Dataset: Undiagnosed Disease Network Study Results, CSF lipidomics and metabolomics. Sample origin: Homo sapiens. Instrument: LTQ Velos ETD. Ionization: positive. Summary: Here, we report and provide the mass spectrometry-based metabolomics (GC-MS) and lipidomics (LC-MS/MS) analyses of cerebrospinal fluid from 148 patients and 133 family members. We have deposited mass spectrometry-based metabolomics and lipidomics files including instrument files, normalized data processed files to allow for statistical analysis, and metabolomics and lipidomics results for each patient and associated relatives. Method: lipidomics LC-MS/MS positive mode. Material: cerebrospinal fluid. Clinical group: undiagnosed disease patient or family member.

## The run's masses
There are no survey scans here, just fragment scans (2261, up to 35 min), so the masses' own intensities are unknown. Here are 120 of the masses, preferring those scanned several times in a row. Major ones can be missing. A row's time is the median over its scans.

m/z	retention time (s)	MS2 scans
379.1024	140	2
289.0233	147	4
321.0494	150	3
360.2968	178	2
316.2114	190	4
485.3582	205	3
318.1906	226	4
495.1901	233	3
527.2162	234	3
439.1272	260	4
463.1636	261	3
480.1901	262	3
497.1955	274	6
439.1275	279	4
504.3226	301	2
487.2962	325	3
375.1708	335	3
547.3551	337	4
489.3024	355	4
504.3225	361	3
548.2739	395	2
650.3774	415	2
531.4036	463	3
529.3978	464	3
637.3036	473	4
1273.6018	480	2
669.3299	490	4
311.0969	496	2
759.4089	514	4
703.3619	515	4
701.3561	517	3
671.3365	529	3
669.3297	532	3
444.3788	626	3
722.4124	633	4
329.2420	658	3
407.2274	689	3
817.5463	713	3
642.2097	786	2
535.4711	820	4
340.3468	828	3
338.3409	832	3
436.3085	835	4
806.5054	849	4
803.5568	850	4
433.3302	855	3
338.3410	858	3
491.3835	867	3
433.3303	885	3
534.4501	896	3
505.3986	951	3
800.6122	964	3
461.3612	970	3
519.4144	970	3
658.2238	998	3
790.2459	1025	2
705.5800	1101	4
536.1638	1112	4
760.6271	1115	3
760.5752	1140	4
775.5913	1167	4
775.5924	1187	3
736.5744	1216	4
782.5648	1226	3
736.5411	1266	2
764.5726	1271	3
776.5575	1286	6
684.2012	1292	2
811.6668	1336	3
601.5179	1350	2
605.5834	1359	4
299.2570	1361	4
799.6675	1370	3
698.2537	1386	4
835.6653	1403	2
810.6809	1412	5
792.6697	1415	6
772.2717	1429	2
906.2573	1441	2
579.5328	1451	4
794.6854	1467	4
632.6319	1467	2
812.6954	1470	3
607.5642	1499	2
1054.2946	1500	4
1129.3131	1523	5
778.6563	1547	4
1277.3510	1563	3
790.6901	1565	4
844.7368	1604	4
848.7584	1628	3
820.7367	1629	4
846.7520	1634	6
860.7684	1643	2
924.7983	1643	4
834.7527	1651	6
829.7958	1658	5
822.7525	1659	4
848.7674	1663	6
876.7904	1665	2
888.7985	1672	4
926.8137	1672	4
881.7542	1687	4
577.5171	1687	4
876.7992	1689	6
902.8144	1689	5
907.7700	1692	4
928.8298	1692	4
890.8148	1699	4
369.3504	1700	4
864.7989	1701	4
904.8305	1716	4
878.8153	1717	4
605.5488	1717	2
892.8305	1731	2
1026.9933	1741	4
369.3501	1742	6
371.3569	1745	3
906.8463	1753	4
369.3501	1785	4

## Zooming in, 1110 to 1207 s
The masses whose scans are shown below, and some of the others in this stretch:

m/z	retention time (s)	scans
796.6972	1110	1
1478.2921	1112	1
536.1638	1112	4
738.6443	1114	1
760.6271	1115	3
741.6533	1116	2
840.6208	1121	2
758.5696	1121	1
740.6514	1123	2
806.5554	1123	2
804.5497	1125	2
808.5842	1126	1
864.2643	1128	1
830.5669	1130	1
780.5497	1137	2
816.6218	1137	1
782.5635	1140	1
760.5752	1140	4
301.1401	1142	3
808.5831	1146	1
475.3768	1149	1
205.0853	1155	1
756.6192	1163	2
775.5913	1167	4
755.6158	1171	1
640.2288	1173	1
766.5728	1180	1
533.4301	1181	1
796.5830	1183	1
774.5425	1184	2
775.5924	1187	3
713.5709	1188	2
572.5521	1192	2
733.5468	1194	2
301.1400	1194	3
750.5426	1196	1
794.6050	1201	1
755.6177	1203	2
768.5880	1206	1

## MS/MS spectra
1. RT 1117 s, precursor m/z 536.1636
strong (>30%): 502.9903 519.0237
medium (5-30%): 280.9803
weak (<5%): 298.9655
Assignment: Reads as siloxane background ion. A better scan would help confirm this. Confidence 0.93.

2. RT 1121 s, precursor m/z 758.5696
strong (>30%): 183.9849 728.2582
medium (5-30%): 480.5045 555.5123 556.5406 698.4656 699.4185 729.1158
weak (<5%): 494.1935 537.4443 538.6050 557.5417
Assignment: Best ion formula, uncertain: C42H81NO8P+. A better scan would help confirm this. Much of the strong signal is not assigned to this ion.

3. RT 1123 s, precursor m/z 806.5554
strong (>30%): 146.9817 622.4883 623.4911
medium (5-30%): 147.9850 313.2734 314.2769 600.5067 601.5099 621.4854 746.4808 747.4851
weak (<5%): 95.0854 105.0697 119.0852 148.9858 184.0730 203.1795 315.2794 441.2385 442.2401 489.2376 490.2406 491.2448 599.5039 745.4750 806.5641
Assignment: Mass differences fit C3H9N to 747.4851. Likely the lipid PC 36:4 (C44H80NO8P, [M+Na]+). The selected precursor is its M+2 isotope peak. Confidence 0.80.

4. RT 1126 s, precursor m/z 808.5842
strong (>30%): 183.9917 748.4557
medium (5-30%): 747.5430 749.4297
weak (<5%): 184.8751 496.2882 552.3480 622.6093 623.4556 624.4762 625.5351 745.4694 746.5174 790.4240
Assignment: Best ion formula, uncertain: C46H83NO8P+. A better scan would help confirm this. Confidence 0.71.

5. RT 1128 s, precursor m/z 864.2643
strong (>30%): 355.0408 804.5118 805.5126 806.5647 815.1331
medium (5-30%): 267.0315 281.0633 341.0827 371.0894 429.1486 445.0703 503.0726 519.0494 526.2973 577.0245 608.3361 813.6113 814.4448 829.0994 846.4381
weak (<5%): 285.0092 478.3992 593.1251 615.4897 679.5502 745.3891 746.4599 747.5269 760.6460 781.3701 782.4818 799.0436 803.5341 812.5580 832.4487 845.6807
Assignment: Reads as siloxane background ion. A better scan would help confirm this. Confidence 0.93.

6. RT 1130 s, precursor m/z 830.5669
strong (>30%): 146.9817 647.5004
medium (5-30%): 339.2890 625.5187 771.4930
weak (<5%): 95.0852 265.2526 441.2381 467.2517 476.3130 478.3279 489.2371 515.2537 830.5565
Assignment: Mass differences fit C3H9N to 771.4930. Likely formula C46H82NO8P ([M+Na]+, ion C46H82NNaO8P+). Confidence 0.78. Likely class: Glycerophospholipids.

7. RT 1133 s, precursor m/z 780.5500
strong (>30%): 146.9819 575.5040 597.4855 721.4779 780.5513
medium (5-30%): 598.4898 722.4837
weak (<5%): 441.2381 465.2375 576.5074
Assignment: Mass differences fit C3H9N to 721.4779. A weak lead: PC 34:2, C42H80NO8P, [M+Na]+. Confidence 0.60.

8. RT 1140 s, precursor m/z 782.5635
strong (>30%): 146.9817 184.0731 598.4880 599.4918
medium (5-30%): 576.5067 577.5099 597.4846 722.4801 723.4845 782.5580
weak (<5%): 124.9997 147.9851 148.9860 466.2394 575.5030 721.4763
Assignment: Best ion formula, uncertain: C42H82NNaO8P+. Confidence 0.64. Likely class: Glycerophospholipids.

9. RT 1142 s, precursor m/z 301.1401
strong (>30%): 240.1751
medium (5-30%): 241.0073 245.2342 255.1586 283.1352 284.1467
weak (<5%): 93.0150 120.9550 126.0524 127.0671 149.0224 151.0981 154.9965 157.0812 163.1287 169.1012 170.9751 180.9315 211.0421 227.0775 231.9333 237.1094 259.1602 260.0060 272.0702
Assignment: The ion is C16H22NaO4+. This ion alone may not settle the call.

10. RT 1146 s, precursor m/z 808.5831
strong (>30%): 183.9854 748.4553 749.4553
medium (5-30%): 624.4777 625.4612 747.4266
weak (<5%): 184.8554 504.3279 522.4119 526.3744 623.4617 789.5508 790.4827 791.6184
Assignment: Best ion formula, uncertain: C46H83NO8P+. A better scan would help confirm this. Much of the strong signal is not assigned to this ion.

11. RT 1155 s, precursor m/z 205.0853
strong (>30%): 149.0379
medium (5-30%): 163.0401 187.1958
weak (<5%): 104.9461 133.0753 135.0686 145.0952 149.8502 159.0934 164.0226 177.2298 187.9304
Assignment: Best ion formula, uncertain: C12H13O3+.

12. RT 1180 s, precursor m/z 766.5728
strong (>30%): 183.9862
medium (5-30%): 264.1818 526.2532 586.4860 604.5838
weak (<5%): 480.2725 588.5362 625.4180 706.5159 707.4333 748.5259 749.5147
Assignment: Best ion formula, uncertain: C44H81NO7P+.

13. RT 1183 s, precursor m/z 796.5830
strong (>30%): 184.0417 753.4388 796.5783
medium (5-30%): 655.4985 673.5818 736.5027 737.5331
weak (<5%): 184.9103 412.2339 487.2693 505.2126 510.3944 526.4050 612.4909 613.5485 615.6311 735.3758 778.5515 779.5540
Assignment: The ion is C45H83NO8P+. A better scan would help confirm this. Much of the strong signal is not assigned to this ion.

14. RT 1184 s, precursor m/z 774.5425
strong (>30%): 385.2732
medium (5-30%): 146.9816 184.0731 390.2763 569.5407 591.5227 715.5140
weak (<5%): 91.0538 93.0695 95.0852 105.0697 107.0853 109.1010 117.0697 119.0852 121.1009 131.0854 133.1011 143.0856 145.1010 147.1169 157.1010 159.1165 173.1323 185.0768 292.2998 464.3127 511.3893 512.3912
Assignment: The ion is C45H77NO7P+. Confidence 0.99. Likely class: Glycerophospholipids.

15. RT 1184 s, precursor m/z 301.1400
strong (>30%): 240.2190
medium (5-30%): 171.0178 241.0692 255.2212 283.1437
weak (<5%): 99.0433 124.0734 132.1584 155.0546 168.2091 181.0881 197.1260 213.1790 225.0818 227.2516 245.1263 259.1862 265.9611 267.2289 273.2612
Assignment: The ion is C16H22NaO4+. This ion alone may not settle the call.

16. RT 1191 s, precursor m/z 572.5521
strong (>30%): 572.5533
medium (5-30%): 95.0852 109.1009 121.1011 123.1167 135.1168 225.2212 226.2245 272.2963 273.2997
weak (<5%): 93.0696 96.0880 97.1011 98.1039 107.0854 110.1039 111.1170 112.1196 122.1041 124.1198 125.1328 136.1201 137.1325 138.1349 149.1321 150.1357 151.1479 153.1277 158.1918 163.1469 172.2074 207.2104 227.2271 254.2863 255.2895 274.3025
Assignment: Low-mass fragments fit 135.1168 C10H15+, 123.1167 C9H15+, 121.1011 C9H13+, 109.1009 C8H13+, 95.0852 C7H11+. No formula scored well. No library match.

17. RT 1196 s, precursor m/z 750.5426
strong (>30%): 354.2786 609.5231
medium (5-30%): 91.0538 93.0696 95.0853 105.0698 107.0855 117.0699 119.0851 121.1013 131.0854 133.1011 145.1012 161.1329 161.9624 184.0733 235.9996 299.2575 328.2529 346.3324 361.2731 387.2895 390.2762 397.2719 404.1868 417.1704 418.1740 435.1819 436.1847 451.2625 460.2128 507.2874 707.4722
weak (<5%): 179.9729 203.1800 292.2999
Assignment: The ion is C43H77NO7P+. Confidence 0.94. Likely class: Glycerophospholipids.

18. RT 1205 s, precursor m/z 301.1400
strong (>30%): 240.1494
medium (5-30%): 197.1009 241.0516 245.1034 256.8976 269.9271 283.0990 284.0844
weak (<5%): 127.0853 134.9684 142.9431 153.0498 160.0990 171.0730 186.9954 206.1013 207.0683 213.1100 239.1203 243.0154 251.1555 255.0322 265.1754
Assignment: The ion is C16H22NaO4+. This ion alone may not settle the call.

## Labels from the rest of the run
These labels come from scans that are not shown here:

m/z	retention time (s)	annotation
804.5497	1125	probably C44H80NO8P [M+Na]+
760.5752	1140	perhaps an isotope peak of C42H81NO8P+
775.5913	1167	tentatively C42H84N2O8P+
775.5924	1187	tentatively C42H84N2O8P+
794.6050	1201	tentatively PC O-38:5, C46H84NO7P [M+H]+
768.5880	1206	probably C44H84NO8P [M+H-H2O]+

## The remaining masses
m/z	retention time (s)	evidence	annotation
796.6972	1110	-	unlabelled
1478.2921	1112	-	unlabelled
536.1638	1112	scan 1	probably a siloxane background ion
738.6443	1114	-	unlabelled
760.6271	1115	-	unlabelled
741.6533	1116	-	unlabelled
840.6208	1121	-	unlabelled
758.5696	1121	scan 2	tentatively C42H81NO8P+ (the spectrum may be mixed)
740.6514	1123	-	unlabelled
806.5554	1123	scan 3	perhaps an isotope peak of C44H80NNaO8P+
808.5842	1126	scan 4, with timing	probably [M+H]+ of the molecule that gives 830.5669 (C46H82NO8P)
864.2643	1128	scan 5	probably a siloxane background ion
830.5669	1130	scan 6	probably C46H82NO8P [M+Na]+
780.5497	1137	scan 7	tentatively PC 34:2, C42H80NO8P [M+Na]+
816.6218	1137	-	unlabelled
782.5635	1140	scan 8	tentatively C42H82NNaO8P+
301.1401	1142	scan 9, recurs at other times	probably C16H22NaO4+ (perhaps background, or a peak's tail)
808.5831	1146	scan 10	tentatively C46H83NO8P+ (the spectrum may be mixed)
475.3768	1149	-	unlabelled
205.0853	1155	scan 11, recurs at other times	tentatively C12H13O3+ (perhaps background, or a peak's tail)
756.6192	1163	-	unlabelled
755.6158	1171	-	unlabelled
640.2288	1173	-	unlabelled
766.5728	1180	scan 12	tentatively C44H81NO7P+
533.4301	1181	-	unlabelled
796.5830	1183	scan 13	probably C45H83NO8P+ (the spectrum may be mixed)
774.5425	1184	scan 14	C45H77NO7P+
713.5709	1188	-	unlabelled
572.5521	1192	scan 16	unlabelled
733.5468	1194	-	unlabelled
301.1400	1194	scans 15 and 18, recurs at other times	probably C16H22NaO4+ (perhaps background, or a peak's tail)
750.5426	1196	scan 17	C43H77NO7P+
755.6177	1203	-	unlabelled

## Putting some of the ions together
- At 1130 s, 2 masses probably come from one molecule, C46H82NO8P: 830.5669 [M+Na]+ and 808.5842 [M+H]+.